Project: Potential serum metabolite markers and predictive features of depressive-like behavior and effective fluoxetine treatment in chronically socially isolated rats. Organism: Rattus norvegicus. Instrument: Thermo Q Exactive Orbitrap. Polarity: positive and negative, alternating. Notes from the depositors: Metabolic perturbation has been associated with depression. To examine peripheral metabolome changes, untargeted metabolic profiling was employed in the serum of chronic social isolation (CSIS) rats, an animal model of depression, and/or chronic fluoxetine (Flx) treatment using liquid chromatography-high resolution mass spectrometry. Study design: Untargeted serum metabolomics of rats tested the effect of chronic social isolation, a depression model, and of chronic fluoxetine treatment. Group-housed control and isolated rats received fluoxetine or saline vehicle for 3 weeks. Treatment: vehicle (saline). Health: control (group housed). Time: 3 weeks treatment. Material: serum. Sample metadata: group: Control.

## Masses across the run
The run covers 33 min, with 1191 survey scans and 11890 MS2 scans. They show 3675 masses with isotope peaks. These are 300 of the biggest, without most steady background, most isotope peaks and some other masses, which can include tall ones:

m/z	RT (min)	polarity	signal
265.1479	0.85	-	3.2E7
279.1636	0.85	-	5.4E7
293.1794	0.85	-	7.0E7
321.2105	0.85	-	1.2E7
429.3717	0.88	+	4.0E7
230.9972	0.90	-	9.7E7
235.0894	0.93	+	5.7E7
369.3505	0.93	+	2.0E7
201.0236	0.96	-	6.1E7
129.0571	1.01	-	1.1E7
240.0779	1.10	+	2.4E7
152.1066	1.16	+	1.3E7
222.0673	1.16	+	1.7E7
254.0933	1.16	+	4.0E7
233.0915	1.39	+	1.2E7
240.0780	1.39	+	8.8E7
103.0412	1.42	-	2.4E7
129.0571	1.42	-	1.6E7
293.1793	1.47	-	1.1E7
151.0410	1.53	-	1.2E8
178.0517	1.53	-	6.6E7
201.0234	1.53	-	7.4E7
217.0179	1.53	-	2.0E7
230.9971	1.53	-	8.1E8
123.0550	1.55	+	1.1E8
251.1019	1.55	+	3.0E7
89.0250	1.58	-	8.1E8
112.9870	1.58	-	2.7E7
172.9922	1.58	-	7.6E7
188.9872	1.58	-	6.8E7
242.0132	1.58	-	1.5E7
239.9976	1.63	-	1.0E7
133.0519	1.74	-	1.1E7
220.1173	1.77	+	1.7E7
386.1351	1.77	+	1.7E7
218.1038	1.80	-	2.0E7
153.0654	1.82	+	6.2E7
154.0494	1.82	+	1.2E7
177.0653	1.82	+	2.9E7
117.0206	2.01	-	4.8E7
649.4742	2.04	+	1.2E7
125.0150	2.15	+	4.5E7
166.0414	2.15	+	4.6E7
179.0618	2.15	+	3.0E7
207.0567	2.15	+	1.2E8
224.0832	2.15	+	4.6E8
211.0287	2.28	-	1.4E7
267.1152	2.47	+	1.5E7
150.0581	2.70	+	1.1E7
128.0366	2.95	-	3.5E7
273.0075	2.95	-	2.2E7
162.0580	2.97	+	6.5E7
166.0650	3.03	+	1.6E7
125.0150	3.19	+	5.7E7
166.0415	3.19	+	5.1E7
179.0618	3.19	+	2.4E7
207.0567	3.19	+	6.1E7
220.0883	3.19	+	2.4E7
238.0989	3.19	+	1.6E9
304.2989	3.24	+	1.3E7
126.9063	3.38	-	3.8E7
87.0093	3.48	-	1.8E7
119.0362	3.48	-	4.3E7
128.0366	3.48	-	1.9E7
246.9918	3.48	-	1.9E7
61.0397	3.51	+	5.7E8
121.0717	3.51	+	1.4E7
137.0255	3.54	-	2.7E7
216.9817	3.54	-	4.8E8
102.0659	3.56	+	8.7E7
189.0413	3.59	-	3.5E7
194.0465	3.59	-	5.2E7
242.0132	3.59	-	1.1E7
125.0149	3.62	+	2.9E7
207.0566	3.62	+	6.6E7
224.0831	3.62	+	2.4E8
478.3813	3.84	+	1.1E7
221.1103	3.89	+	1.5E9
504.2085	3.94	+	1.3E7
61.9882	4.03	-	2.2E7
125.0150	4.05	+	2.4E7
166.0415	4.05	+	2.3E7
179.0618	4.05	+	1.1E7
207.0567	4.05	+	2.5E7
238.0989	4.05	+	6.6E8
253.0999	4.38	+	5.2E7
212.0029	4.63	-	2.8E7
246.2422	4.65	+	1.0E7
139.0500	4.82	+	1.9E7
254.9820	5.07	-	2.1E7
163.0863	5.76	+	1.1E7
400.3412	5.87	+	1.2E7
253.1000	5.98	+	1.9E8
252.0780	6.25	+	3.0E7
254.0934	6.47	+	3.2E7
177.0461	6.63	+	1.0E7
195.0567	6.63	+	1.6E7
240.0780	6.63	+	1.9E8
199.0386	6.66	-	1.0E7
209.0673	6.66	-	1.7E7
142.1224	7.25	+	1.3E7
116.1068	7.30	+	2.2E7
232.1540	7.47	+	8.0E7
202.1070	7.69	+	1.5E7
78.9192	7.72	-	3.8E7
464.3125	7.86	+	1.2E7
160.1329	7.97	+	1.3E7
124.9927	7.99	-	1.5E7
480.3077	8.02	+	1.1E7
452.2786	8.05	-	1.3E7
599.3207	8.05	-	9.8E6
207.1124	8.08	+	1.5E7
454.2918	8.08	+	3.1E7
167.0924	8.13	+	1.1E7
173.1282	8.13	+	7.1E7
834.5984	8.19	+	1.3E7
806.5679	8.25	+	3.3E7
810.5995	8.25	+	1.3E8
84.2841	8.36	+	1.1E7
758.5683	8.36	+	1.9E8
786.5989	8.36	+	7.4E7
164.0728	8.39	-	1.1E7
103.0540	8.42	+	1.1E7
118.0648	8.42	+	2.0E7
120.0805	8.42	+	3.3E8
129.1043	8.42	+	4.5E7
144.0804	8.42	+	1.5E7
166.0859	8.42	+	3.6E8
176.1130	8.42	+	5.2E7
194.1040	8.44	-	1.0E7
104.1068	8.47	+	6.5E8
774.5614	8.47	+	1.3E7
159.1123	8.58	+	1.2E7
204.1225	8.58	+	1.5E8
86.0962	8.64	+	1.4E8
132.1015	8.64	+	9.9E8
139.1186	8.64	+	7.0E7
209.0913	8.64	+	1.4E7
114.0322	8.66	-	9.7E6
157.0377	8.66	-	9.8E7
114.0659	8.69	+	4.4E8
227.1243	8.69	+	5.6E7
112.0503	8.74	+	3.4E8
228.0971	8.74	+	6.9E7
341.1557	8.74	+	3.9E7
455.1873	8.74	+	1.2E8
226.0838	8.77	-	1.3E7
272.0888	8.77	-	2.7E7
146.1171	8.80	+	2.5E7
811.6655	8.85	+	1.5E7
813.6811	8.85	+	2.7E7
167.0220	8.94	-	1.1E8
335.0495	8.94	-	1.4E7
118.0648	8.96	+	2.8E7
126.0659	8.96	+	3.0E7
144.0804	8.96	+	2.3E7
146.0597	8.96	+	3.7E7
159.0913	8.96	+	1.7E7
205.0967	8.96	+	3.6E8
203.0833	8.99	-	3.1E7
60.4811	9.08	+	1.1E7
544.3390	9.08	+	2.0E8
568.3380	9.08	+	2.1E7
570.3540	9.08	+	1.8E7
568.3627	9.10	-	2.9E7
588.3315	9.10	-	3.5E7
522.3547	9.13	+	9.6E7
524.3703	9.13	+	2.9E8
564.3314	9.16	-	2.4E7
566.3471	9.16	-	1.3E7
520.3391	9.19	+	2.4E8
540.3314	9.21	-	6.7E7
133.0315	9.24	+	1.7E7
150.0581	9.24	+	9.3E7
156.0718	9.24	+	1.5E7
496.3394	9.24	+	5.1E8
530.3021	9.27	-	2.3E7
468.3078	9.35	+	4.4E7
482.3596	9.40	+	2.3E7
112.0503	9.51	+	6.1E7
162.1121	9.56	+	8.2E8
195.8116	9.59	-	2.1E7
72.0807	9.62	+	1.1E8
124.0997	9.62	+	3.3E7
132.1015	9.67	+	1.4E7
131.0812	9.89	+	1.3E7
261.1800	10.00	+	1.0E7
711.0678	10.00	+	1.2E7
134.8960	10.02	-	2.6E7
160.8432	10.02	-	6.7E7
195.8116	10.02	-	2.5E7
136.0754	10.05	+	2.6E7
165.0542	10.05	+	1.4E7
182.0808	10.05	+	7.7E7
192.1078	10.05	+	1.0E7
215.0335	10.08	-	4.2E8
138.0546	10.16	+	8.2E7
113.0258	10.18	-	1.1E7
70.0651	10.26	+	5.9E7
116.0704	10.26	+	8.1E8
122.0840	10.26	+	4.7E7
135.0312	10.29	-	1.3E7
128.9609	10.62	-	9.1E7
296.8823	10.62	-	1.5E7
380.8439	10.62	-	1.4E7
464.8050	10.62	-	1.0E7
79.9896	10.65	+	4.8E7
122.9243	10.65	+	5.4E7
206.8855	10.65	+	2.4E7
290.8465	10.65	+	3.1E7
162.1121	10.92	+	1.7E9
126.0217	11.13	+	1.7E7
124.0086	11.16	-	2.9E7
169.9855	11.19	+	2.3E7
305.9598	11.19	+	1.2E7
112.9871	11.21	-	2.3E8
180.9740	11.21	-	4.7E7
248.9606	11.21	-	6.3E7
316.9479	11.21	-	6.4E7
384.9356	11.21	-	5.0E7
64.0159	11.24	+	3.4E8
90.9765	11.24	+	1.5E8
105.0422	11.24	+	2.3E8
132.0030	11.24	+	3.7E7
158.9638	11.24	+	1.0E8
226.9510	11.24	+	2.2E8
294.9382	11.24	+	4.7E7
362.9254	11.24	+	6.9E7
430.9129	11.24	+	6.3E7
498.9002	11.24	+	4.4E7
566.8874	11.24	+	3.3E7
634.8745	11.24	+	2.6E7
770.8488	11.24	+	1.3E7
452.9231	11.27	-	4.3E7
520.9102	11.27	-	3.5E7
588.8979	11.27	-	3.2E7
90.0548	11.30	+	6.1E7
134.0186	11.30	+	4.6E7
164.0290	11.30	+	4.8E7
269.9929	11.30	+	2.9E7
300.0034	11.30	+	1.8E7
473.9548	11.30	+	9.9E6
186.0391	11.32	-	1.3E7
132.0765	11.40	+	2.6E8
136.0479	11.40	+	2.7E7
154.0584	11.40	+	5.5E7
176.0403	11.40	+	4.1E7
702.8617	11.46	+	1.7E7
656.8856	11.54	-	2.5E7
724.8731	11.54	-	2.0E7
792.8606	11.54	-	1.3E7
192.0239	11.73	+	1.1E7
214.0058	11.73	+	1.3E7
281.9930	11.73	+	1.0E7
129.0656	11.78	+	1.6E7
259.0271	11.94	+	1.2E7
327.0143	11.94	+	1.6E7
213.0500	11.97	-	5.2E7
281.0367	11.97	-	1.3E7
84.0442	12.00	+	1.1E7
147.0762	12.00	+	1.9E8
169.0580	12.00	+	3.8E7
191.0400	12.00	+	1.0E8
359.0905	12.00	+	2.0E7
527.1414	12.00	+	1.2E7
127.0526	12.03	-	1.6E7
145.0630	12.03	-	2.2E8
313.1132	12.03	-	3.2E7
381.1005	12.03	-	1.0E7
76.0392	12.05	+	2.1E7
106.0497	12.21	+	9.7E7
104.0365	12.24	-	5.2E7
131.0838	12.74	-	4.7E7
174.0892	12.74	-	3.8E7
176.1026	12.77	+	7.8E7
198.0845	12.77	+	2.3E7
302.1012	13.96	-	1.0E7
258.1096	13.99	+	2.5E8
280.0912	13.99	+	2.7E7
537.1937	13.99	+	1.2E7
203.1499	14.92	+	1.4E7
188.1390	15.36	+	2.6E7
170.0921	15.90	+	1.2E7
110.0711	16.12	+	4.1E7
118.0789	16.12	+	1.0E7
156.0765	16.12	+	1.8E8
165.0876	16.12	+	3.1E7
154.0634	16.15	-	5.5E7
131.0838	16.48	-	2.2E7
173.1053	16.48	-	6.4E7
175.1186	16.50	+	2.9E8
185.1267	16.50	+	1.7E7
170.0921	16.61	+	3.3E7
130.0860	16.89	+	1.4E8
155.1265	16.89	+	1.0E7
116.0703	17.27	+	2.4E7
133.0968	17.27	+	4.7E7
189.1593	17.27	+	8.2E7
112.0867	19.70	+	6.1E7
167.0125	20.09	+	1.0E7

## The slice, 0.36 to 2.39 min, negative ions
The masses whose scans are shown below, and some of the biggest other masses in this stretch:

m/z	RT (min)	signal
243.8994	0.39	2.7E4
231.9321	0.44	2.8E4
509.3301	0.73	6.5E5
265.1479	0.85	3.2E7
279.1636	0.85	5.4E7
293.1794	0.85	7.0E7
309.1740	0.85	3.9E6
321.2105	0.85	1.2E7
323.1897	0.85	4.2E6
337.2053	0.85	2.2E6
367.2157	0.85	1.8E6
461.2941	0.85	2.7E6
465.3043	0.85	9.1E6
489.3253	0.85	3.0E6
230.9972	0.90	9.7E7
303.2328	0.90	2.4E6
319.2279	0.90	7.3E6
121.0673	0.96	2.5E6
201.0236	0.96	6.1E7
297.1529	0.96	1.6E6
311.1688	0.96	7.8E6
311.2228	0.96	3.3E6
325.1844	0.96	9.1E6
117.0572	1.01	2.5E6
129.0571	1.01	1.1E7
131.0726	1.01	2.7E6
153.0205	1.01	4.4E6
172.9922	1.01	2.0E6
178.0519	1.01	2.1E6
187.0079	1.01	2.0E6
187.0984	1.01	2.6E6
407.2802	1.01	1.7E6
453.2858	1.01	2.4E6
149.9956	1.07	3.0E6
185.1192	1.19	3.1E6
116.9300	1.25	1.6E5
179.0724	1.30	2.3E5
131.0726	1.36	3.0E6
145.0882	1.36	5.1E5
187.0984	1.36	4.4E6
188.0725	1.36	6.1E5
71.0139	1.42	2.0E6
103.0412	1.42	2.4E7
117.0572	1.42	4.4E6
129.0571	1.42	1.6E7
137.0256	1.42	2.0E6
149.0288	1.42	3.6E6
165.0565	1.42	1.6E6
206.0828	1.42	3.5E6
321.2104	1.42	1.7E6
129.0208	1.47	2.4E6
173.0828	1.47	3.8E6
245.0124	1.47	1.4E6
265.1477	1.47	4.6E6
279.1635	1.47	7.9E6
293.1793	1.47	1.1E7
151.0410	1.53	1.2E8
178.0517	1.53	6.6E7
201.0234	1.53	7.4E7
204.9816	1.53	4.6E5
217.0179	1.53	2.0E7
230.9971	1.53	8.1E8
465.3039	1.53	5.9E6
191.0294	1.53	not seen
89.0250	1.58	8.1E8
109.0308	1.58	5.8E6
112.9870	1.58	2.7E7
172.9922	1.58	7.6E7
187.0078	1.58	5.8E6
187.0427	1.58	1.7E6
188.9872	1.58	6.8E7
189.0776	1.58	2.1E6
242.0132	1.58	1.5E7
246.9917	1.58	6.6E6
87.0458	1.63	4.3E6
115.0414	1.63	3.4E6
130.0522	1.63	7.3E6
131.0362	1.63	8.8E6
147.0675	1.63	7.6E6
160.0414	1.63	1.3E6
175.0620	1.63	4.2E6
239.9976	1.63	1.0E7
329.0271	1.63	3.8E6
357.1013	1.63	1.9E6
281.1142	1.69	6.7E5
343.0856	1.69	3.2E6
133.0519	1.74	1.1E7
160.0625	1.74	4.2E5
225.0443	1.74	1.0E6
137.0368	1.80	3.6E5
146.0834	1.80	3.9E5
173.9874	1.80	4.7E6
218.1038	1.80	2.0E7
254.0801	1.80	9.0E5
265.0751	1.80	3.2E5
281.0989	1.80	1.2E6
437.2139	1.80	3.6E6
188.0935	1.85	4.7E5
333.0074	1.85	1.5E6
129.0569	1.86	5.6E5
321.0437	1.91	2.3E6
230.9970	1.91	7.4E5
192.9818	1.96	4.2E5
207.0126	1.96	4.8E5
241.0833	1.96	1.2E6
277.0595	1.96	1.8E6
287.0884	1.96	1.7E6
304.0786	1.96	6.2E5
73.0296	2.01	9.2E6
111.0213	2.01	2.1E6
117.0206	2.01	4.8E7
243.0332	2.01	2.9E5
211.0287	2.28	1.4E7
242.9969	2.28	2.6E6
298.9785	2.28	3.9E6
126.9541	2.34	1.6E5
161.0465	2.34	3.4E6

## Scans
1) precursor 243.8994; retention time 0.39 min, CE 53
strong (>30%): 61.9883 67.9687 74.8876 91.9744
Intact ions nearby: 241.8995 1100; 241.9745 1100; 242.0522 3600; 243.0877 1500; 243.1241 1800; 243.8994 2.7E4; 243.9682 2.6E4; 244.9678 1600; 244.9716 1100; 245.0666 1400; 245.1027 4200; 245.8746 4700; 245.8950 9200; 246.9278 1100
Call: Likely inorganic or metal-containing ion. Confidence 0.65.

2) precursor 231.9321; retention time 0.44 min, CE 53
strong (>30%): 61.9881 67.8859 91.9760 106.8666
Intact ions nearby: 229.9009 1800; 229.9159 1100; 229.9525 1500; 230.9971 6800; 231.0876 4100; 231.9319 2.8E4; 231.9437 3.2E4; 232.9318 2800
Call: Likely inorganic or metal-containing ion. Confidence 0.65. The spectrum may be mixed.

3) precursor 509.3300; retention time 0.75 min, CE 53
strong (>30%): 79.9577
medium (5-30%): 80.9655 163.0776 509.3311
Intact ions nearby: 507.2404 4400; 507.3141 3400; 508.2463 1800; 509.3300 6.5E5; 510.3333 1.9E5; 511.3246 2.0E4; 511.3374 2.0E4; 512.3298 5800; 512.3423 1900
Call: Ion C29H49O5S-, likely [M-H]- of C29H50O5S; structure open. Confidence 0.87. Likely class: Prenol lipids.
Fragment ions:
  80.9655 = HO3S-
  163.0776 = C10H11O2-
  509.3311 = C29H49O5S- (precursor)
Ranked candidates for C29H50O5S [M-H]-:
  Cc1c(C)c2c(c(C)c1OS(=O)(=O)O)CCC(C)(CCCC(C)CCCC(C)CCCC(C)C)O2 (in silico), p=0.21
  something else, p=0.79

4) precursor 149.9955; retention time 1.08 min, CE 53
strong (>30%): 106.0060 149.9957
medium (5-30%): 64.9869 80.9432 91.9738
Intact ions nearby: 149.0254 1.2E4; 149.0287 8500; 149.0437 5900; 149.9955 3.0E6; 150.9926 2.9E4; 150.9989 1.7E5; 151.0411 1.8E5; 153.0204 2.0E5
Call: Likely inorganic or metal-containing ion. Confidence 0.65.

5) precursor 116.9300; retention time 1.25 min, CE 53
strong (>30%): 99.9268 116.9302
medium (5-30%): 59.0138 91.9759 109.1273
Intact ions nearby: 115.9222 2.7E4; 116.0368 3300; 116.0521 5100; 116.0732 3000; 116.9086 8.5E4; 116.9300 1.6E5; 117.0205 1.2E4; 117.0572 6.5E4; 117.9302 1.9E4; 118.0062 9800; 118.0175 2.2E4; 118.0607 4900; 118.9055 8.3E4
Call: Likely inorganic or metal-containing ion. Confidence 0.65. The spectrum may be mixed.

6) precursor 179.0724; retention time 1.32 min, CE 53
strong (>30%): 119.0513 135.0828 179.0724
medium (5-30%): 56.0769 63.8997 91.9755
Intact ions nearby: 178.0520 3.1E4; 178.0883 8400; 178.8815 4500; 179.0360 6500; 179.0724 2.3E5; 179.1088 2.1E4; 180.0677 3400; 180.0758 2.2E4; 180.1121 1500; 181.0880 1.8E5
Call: Best ion formula, uncertain: C10H11O3-. Confidence 0.76.
Fragment ions:
  119.0513 = C8H7O- (C2H4O2 lost)
  135.0828 = C9H11O- (CO2 lost)
  179.0724 = C10H11O3- (precursor)

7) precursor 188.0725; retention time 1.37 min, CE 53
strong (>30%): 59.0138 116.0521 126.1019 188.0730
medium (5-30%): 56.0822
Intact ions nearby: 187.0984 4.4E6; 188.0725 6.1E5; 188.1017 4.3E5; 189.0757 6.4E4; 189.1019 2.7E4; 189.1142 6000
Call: Ion formula C11H10NO2-; adduct and structure open.

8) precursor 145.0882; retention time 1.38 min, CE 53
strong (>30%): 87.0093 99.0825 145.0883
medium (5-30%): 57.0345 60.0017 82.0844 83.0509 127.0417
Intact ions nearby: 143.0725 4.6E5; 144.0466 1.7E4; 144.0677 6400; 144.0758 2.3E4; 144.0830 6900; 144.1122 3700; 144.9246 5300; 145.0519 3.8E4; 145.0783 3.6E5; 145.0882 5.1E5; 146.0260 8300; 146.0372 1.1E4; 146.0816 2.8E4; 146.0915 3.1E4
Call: Best ion formula, uncertain: C7H13O3-. Confidence 0.80.
Fragment ions:
  57.0345 = C3H5O- (C4H8O2 lost)
  83.0509 = C5H7O- (C2H6O2 lost)
  87.0093 = C3H3O3- (C4H10 lost)
  99.0825 = C6H11O- (CH2O2 lost)
  145.0883 = C7H13O3- (precursor)

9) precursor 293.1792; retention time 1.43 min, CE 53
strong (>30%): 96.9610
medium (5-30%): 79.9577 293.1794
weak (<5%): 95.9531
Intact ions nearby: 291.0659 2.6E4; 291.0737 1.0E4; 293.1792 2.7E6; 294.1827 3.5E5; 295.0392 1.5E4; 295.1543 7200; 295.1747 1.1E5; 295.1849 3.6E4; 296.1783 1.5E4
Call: Ion C14H29O4S-, likely [M-H]- of C14H30O4S; structure open. Confidence 0.98. Likely class: Organic sulfuric acids and derivatives.
Fragment ions:
  96.9610 = HO4S-
  293.1794 = C14H29O4S- (precursor)

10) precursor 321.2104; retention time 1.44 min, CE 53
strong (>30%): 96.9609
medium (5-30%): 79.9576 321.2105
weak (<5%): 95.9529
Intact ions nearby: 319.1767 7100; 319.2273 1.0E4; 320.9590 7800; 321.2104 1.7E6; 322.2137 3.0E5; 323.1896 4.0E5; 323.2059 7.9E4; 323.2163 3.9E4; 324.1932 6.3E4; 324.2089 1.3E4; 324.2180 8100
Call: Ion C16H33O4S-, likely [M-H]- of C16H34O4S; structure open. Confidence 0.98. Likely class: Organic sulfuric acids and derivatives.
Fragment ions:
  96.9609 = HO4S-
  321.2105 = C16H33O4S- (precursor)
Ranked candidates for C16H34O4S [M-H]-:
  Hexadecyl sulfate, CCCCCCCCCCCCCCCCOS(=O)(=O)O, p=0.05
  2-hexyldecyl hydrogen sulfate, CCCCCCCCC(CCCCCC)COS(=O)(=O)O, p=0.05
  something else, p=0.90

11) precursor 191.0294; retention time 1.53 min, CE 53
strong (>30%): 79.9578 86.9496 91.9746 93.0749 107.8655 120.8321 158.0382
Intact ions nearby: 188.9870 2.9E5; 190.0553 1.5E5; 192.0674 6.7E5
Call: Likely inorganic or metal-containing ion. Confidence 0.65.

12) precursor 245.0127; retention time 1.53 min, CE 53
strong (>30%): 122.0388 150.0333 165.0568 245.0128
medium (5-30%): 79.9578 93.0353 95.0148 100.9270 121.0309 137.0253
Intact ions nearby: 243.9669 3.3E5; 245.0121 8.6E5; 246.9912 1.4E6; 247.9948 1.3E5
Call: Ion formula C9H9O6S-; adduct and structure open. A better scan would help confirm this. Confidence 0.95.
Fragment ions:
  93.0353 = C6H5O-
  95.0148 = C5H3O2-
  137.0253 = C7H5O3-
  150.0333 = C8H6O3-•
  165.0568 = C9H9O3- (SO3 lost)
  245.0128 = C9H9O6S- (precursor)

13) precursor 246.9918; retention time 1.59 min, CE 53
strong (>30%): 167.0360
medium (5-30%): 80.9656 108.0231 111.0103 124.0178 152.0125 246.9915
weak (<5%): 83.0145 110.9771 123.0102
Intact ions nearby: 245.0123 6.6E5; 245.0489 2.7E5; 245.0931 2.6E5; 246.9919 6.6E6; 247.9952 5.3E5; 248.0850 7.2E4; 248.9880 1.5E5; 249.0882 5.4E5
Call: Ion C8H7O7S-, likely [M-H]- of C8H8O7S; structure open. Confidence 0.99. Likely class: Benzene and substituted derivatives.
Fragment ions:
  80.9656 = HO3S-
  124.0178 = C6H4O3-•
  152.0125 = C7H4O4-•
  167.0360 = C8H7O4- (SO3 lost)
  246.9915 = C8H7O7S- (precursor)
Ranked candidates for C8H8O7S [M-H]-:
  COC(=O)c1ccc(O)c(OS(=O)(=O)O)c1 (in silico), p=0.12
  COC(=O)c1ccc(OS(=O)(=O)O)c(O)c1 (in silico), p=0.09
  something else, p=0.79

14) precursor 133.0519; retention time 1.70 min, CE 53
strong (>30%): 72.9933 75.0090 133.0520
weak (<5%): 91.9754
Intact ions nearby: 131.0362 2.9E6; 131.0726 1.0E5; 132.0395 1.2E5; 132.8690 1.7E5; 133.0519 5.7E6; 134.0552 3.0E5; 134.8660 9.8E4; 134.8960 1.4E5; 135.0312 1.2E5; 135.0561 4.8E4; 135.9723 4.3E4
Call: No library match. Formula: undetermined.

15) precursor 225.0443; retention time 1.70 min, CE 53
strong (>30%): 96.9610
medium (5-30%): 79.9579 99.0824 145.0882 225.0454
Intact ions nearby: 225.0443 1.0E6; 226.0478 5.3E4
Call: Likely inorganic or metal-containing ion. Confidence 0.80.

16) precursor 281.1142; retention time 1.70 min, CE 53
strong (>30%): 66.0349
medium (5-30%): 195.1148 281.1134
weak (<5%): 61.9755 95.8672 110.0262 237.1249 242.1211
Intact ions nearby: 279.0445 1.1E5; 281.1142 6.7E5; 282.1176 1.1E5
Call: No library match. Ranked ion formulas (unconfirmed): C13H17N2O5- 0.69. If right, neutral C13H18N2O5, [M-H]-. Assuming C13H17N2O5-: assigned product ions: 237.1249 C12H17N2O3-, 195.1148 C10H15N2O2-, 66.0349 C4H4N-. Neutral losses: C3H2O3 to 195.1148.

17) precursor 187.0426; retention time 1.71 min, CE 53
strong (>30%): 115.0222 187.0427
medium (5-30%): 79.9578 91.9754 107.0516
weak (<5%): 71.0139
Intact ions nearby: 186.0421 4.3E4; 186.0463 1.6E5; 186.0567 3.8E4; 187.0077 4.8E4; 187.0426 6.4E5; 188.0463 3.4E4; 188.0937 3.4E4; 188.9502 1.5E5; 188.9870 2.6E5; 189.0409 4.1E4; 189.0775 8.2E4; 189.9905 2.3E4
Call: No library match. Ranked ion formulas (unconfirmed): C8H11O3S- 0.70. If right, neutral C8H12O3S, [M-H]-. Assuming C8H11O3S-: peaks explained: 115.0222 C5H7OS-, 107.0516 C7H7O-, 71.0139 C3H3O2-.

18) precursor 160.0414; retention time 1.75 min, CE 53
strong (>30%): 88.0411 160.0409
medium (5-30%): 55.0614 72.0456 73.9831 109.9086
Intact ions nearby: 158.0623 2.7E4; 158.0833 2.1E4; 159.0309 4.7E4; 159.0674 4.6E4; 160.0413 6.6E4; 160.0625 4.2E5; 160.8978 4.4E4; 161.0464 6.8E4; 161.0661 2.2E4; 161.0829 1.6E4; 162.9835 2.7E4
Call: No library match. Formula: undetermined. The spectrum may be mixed.

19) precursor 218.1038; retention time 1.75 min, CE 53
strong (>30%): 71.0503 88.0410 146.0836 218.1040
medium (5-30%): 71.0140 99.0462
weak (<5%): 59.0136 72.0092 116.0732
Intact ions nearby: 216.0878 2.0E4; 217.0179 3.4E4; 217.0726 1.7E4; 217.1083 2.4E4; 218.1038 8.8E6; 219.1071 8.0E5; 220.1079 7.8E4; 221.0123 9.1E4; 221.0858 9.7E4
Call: Putatively pantothenic acid (C9H17NO5, [M-H]-): CC(C)(CO)C(O)C(=O)NCCC(=O)O. Belongs to Organic oxygen compounds > Organooxygen compounds.
Fragment ions:
  59.0136 = C2H3O2- acetate or sugar cross-ring ion
  71.0140 = C3H3O2-
  71.0503 = C4H7O-
  72.0092 = C2H2NO2-
  88.0410 = C3H6NO2-
  99.0462 = C5H7O2-
  146.0836 = C6H12NO3- (C3H4O2 lost)
  218.1040 = C9H16NO5- (precursor)

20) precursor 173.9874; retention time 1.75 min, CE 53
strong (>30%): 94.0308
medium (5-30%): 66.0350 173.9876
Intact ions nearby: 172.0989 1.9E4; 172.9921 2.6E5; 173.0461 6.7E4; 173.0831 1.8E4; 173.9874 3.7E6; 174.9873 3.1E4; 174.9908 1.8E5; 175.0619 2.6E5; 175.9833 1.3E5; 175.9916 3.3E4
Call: Ion C5H4NO4S-, likely [M-H]- of C5H5NO4S; structure open. Confidence 0.88.
Fragment ions:
  66.0350 = C4H4N-
  94.0308 = C5H4NO- (SO3 lost)
  173.9876 = C5H4NO4S- (precursor)
Ranked candidates for C5H5NO4S [M-H]-:
  furan-2-ylmethylidenesulfamic acid, O=S(=O)(O)N=Cc1ccco1, p=0.07
  2-oxopyridine-1-sulfonic acid, O=c1ccccn1S(=O)(=O)O, p=0.05
  something else, p=0.88

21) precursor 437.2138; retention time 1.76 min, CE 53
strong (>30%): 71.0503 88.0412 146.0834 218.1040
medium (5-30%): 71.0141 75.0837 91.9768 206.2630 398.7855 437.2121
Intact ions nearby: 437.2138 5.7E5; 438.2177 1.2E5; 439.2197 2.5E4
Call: Appears at about the same time as scan 19, and the two masses fit one molecule, C9H17NO5, as [M-H]- there and [2M-H]- here. The ion is then C18H33N2O10-.
Fragment ions:
  71.0141 = C3H3O2-
  71.0503 = C4H7O-
  88.0412 = C3H6NO2-
  146.0834 = C6H12NO3-
  218.1040 = C9H16NO5-
  437.2121 = C18H33N2O10- (precursor)

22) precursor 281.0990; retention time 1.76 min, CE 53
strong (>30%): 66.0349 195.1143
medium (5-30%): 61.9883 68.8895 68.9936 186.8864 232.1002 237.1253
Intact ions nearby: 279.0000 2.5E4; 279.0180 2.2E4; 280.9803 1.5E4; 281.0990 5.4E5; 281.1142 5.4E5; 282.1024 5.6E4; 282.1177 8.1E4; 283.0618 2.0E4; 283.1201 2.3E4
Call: Elutes with scan 19, and together they fit one molecule, C9H17NO5, as [M-H]- there and [M+NO3]- here. Without that clue: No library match. Ranked ion formulas (unconfirmed): C10H21N2O3S2- 0.37. The spectrum may be mixed.

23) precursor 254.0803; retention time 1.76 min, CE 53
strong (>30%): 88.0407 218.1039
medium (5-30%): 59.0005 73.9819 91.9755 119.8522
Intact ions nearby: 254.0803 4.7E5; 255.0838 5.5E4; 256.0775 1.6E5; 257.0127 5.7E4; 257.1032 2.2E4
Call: Elutes with scan 19, and together they fit one molecule, C9H17NO5, as [M-H]- there and [M+Cl]- here. Likely pantothenic acid, CC(C)(CO)C(O)C(=O)NCCC(=O)O (C9H17NO5, [M+Cl]-). Confidence 0.87. Likely class: Organooxygen compounds. A better scan would help confirm this.
Fragment ions:
  88.0407 = C3H6NO2-
  218.1039 = C9H16NO5- (HCl lost)
Ranked candidates for C9H17NO5 [M+Cl]-:
  pantothenic acid, CC(C)(CO)C(O)C(=O)NCCC(=O)O, p=0.87
  something else, p=0.13

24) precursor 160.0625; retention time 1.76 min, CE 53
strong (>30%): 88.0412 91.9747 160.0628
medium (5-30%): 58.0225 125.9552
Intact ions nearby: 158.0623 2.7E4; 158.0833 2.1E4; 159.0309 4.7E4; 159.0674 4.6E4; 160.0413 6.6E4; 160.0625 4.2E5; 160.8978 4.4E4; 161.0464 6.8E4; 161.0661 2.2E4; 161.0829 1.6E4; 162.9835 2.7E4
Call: Best ion formula, uncertain: C7H6N5-. Much of the strong signal is not assigned to this ion.

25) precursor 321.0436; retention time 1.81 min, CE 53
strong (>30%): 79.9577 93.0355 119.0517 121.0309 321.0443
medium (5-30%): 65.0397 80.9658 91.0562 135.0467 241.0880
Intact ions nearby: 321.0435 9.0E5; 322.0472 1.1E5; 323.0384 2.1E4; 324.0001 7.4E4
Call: Ion formula C15H13O6S-; adduct and structure open.

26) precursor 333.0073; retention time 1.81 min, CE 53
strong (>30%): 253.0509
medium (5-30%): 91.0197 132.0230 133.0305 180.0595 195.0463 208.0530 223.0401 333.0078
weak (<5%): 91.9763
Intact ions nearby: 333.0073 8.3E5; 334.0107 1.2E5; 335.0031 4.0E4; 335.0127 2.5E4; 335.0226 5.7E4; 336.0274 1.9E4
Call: Ion C15H9O7S-, likely [M-H]- of C15H10O7S; structure open. Confidence 0.99. Likely class: Isoflavonoids.
Fragment ions:
  133.0305 = C8H5O2-
  195.0463 = C13H7O2-
  253.0509 = C15H9O4- (SO3 lost)
  333.0078 = C15H9O7S- (precursor)
Ranked candidates for C15H10O7S [M-H]-:
  [3-(4-hydroxyphenyl)-4-oxochromen-7-yl] hydrogen sulfate, O=c1c(-c2ccc(O)cc2)coc2cc(OS(=O)(=O)O)ccc12, p=0.05
  Daidzein 4'-sulfate, O=c1c(-c2ccc(OS(=O)(=O)O)cc2)coc2cc(O)ccc12, p=0.05
  something else, p=0.90

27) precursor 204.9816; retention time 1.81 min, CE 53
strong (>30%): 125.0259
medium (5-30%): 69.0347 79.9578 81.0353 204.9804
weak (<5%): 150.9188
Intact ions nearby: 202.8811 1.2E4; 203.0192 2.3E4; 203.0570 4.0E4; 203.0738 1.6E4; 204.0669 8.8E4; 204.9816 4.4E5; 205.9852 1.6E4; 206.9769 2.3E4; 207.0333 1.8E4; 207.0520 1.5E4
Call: Best ion formula, uncertain: C6H5O6S-. A better scan would help confirm this.

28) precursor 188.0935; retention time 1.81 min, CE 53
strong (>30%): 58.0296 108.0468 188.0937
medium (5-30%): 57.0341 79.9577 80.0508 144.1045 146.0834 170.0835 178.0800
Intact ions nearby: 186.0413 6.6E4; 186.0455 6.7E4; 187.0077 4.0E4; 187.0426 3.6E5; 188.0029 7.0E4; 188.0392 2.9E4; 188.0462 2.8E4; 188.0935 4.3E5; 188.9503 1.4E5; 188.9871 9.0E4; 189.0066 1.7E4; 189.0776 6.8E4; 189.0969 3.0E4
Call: Ion C8H14NO4-, likely [M-H]- of C8H15NO4; structure open. Confidence 0.89. Likely class: Carboxylic acids and derivatives.
Fragment ions:
  57.0341 = C3H5O-
  58.0296 = C2H4NO-
  80.0508 = C5H6N-
  108.0468 = C6H6NO-
  146.0834 = C6H12NO3- (C2H2O lost)
  170.0835 = C8H12NO3- (H2O lost)
  188.0937 = C8H14NO4- (precursor)

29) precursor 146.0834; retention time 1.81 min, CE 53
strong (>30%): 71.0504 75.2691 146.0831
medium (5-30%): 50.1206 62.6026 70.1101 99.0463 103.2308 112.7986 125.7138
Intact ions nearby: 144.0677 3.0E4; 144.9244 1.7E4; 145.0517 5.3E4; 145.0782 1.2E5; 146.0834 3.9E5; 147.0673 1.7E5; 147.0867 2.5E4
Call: Elutes with scan 19, which has this ion among its fragments, so it may be a piece broken off in the ion source. Without that clue: Ion C6H12NO3-, likely [M-H]- of C6H13NO3; structure open. Much of the strong signal is not assigned to this ion.

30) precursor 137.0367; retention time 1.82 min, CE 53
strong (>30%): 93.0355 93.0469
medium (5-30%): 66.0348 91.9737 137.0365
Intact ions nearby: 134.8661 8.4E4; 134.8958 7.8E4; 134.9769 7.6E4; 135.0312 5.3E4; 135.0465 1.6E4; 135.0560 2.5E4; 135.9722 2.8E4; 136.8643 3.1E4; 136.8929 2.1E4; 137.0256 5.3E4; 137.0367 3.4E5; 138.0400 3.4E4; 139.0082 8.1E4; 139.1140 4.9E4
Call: Best ion formula, uncertain: C6H5N2O2-. Confidence 0.81.
Fragment ions:
  66.0348 = C4H4N- (C2HNO2 lost)
  93.0469 = C5H5N2- (CO2 lost)
  137.0365 = C6H5N2O2- (precursor)

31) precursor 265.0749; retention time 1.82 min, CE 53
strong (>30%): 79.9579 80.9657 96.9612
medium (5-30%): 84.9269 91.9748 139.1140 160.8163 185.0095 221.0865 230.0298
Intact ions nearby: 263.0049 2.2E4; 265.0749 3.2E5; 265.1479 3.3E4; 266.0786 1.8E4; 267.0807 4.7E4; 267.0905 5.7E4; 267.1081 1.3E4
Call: Best ion formula, uncertain: C10H17O6S-. Confidence 0.79.
Fragment ions:
  80.9657 = HO3S-
  96.9612 = HO4S-
  139.1140 = C9H15O-
  221.0865 = C9H17O4S- (CO2 lost)

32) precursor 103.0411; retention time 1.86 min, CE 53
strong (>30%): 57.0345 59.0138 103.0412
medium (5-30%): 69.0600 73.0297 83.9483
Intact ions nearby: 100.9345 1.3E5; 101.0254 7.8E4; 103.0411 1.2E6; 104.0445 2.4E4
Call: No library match. Formula: undetermined.

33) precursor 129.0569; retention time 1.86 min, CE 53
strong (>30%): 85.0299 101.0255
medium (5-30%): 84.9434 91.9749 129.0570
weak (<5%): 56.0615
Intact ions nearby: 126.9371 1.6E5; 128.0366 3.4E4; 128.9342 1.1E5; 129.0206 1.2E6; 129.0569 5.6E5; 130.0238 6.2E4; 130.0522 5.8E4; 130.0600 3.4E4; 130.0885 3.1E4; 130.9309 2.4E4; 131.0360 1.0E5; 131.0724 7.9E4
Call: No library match. Formula: undetermined. Neutral losses: C2H4 to 101.0255. The spectrum may be mixed.

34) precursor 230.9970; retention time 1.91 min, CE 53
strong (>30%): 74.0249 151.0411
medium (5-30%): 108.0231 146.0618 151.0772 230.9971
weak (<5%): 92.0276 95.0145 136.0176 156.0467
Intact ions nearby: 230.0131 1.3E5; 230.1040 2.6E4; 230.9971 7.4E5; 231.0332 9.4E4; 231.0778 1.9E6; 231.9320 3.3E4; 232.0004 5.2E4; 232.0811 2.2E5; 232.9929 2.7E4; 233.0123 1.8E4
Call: Best ion formula, uncertain: C8H7O6S-. Much of the strong signal is not assigned to this ion. The spectrum may be mixed.

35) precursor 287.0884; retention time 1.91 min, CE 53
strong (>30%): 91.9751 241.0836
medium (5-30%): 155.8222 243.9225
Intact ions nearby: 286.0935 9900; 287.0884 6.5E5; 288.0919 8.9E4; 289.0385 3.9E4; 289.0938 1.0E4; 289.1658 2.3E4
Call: Best ion formula, uncertain: C11H15N2O7-. Confidence 0.51.
Fragment ions:
  241.0836 = C10H13N2O5- (CH2O2 lost)

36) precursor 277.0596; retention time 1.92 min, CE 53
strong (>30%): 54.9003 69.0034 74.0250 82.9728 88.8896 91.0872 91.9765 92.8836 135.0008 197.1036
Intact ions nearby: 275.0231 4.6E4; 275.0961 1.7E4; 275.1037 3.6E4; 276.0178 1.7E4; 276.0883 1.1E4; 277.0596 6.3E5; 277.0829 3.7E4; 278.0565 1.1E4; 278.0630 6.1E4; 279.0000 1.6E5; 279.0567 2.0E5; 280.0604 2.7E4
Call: Elutes with scan 35, and together they fit one molecule, C10H14N2O5, as [M+HCOO]- there and [M+Cl]- here. Without that clue: Best ion formula, uncertain: C7H17O9S-. A better scan would help confirm this. Much of the strong signal is not assigned to this ion.

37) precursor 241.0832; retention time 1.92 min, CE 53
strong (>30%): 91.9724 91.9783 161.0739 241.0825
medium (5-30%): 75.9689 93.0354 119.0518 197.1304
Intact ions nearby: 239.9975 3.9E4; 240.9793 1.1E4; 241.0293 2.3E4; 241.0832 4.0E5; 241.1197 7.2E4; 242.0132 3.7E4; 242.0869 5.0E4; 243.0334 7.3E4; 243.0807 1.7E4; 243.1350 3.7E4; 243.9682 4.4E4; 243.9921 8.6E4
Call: Comes out with scan 35, and together they fit one molecule, C10H14N2O5, as [M+HCOO]- there and [M-H]- here. That would make the ion C10H13N2O5-.

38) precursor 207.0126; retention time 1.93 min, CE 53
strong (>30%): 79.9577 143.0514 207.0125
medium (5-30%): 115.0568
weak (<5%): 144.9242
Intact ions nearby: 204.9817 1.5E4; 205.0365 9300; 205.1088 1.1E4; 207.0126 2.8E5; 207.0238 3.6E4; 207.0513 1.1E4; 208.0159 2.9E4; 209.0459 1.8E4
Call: Ion C10H7O3S-, likely [M-H]- of C10H8O3S; structure open. Confidence 1.00.
Fragment ions:
  143.0514 = C10H7O- (O2S lost)
  207.0125 = C10H7O3S- (precursor)

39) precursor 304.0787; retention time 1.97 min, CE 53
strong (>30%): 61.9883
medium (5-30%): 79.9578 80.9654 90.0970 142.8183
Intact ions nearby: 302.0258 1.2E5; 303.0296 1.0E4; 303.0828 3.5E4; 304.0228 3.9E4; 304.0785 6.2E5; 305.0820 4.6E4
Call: Comes out with scan 35, and the two masses fit one molecule, C10H14N2O5, as [M+HCOO]- there and [M+NO3]- here. From this scan alone: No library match. Ranked ion formulas (unconfirmed): C11H18N3O3S2- 0.35.

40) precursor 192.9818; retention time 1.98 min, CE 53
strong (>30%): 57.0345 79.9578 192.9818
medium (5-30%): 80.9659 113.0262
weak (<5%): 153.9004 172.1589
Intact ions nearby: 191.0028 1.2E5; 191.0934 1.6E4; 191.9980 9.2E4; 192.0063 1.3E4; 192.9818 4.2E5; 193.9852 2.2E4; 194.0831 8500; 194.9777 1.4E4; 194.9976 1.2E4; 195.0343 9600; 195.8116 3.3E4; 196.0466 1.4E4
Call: Ion C5H5O6S-, likely [M-H]- of C5H6O6S; structure open. Confidence 0.95.
Fragment ions:
  57.0345 = C3H5O-
  80.9659 = HO3S-
  192.9818 = C5H5O6S- (precursor)

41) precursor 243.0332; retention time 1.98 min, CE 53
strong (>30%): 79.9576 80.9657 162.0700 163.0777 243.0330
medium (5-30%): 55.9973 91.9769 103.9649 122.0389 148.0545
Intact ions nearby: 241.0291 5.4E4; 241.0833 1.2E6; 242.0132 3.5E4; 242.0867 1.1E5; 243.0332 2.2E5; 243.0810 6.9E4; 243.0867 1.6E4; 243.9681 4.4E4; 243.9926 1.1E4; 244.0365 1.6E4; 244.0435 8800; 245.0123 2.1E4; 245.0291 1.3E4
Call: Ion formula C10H11O5S-; adduct and structure open. Confidence 0.99. Likely class: Organic sulfuric acids and derivatives.
Fragment ions:
  80.9657 = HO3S-
  162.0700 = C10H10O2-•
  163.0777 = C10H11O2- (SO3 lost)
  243.0330 = C10H11O5S- (precursor)

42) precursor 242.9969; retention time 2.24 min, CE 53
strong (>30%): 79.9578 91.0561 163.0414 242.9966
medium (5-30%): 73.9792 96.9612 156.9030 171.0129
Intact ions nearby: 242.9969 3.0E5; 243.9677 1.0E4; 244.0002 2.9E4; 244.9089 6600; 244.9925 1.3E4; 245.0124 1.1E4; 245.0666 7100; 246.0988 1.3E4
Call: Ion C9H7O6S-, likely [M-H]- of C9H8O6S; structure open. Confidence 0.98.
Fragment ions:
  91.0561 = C7H7-
  96.9612 = HO4S-
  163.0414 = C9H7O3- (SO3 lost)
  171.0129 = C7H7O3S- (C2O3 lost)
  242.9966 = C9H7O6S- (precursor)
Ranked candidates for C9H8O6S [M-H]-:
  3-phenyl-2-sulfooxyprop-2-enoic acid, O=C(O)C(=Cc1ccccc1)OS(=O)(=O)O, p=0.28
  2-oxo-3-phenyl-3-sulfopropanoic acid, O=C(O)C(=O)C(c1ccccc1)S(=O)(=O)O, p=0.06
  O=C(O)C(=O)Cc1ccc(S(=O)(=O)O)cc1 (in silico), p=0.04
  something else, p=0.62

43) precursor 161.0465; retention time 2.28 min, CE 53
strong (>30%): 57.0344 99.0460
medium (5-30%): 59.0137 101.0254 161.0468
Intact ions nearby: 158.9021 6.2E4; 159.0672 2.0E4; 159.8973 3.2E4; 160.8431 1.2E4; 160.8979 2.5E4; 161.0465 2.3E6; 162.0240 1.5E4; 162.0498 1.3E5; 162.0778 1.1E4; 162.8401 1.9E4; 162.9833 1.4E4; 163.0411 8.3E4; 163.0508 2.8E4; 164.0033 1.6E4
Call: Ion formula C6H9O5-; adduct and structure open. Confidence 0.91.
Fragment ions:
  57.0344 = C3H5O-
  59.0137 = C2H3O2-
  99.0460 = C5H7O2- (CH2O3 lost)
  101.0254 = C4H5O3- (C2H4O2 lost)
  161.0468 = C6H9O5- (precursor)

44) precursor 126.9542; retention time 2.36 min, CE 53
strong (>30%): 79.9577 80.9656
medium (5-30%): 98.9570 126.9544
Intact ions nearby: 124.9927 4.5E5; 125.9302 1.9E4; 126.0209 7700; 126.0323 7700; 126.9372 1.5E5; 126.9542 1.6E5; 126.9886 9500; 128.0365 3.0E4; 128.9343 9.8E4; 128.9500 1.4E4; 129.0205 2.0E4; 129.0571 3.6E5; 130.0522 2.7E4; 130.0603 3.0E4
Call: Likely inorganic or metal-containing ion. A better scan would help confirm this. Confidence 0.78.

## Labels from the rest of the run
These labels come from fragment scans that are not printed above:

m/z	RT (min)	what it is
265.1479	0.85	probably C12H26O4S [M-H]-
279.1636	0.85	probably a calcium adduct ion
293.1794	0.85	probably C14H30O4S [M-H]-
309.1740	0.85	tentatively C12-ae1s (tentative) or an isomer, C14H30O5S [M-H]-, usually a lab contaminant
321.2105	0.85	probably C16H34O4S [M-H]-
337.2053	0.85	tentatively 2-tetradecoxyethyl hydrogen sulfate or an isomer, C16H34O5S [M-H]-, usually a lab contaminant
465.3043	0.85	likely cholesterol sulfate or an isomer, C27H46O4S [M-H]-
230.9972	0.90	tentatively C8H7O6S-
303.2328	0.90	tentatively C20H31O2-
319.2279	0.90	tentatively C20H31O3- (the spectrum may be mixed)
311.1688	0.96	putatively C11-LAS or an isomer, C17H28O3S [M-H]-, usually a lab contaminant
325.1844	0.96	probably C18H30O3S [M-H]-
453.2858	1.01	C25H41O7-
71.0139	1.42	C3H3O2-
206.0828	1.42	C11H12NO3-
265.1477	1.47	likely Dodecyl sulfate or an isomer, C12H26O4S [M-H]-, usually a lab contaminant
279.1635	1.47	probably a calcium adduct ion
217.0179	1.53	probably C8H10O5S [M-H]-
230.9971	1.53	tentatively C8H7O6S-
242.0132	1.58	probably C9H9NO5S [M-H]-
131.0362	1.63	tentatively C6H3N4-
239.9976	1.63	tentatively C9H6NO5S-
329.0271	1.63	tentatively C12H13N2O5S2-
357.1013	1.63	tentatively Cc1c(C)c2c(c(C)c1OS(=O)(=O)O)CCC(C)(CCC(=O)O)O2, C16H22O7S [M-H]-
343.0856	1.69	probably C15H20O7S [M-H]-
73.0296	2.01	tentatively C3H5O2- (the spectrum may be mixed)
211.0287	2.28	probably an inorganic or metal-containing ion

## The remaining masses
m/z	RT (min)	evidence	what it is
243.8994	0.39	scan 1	probably an inorganic or metal-containing ion
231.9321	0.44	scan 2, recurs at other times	probably an inorganic or metal-containing ion (perhaps background, or a peak's tail)
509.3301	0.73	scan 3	probably C29H50O5S [M-H]-
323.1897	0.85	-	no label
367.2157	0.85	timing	probably [M+HCOO]- of the molecule that gives 321.2105 (C16H34O4S)
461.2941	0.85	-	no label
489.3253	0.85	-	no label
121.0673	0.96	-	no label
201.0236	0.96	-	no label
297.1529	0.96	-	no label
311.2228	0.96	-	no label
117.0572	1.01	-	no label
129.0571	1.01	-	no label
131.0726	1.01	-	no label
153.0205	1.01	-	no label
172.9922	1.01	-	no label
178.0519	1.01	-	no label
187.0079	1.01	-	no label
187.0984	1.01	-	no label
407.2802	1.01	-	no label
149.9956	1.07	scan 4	probably an inorganic or metal-containing ion
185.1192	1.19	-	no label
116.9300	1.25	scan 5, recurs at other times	probably an inorganic or metal-containing ion (perhaps background, or a peak's tail)
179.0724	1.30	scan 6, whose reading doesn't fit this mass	no label
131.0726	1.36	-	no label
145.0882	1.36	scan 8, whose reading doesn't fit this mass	no label
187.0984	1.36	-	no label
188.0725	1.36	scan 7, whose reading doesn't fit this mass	no label
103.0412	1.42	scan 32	no label
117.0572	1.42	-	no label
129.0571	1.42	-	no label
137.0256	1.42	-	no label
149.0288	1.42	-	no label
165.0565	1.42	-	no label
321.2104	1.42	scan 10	probably C16H34O4S [M-H]-
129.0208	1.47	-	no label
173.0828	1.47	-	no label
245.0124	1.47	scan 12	probably C9H9O6S-
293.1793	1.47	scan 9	probably C14H30O4S [M-H]-
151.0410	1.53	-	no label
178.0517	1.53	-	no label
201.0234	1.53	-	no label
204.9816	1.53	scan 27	tentatively C6H5O6S-
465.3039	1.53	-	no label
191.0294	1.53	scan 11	probably an inorganic or metal-containing ion (not in the survey scan, so doubtful)
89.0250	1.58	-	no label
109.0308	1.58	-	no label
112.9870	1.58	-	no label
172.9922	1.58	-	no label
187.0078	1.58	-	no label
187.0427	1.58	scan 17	no label
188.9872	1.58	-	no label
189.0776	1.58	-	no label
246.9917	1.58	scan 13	probably C8H8O7S [M-H]-
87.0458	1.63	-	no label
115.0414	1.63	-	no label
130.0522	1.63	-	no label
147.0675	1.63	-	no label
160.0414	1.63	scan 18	no label
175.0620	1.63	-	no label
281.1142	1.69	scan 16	no label
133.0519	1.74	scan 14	no label
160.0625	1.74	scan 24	tentatively C7H6N5- (the spectrum may be mixed)
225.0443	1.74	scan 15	probably an inorganic or metal-containing ion
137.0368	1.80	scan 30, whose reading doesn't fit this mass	no label
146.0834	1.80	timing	probably an in-source fragment of the molecule that gives 218.1038 (putatively pantothenic acid)
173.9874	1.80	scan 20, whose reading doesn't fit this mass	no label
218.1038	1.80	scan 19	putatively pantothenic acid, C9H17NO5 [M-H]-
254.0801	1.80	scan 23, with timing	probably [M+Cl]- of the molecule that gives 218.1038 (putatively pantothenic acid)
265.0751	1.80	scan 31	tentatively C10H17O6S-
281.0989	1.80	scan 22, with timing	probably [M+NO3]- of the molecule that gives 218.1038 (putatively pantothenic acid)
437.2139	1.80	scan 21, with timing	probably [2M-H]- of the molecule that gives 218.1038 (putatively pantothenic acid)
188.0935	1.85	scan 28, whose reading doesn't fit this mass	no label
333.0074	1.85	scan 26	probably C15H10O7S [M-H]-
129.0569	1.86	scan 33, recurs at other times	no label (perhaps background, or a peak's tail)
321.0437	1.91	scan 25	probably C15H13O6S-
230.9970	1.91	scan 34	tentatively C8H7O6S- (the spectrum may be mixed)
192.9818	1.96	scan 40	probably C5H6O6S [M-H]-
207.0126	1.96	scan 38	probably C10H8O3S [M-H]-
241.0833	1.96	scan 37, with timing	probably [M-H]- of the molecule that gives 287.0884 (tentatively C10H14N2O5)
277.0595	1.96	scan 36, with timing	tentatively C7H17O9S- (the spectrum may be mixed), though it may just be [M+Cl]- of the molecule that gives 287.0884 (tentatively C10H14N2O5)
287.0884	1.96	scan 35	tentatively C11H15N2O7-, which with 241.0833 and 304.0786 fits [M+HCOO]- of C10H14N2O5
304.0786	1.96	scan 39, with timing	probably [M+NO3]- of the molecule that gives 287.0884 (tentatively C10H14N2O5)
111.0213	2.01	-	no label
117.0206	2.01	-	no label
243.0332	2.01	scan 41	C10H11O5S-
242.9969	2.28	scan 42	probably C9H8O6S [M-H]-
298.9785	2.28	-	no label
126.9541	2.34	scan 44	probably an inorganic or metal-containing ion
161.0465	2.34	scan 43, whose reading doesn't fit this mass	no label

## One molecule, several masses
- At 0.85 min, 2 masses probably come from one molecule, C16H34O4S: 321.2105 [M-H]- and 367.2157 [M+HCOO]-.
- At 1.80 min, 5 masses probably come from one molecule, putatively pantothenic acid (C9H17NO5): 218.1038 [M-H]-, 254.0801 [M+Cl]-, 281.0989 [M+NO3]-, 437.2139 [2M-H]- and 146.0834 fragment.
- At 1.96 min, 3 masses probably come from one molecule, C10H14N2O5: 287.0884 [M+HCOO]-, 241.0833 [M-H]- and 304.0786 [M+NO3]-.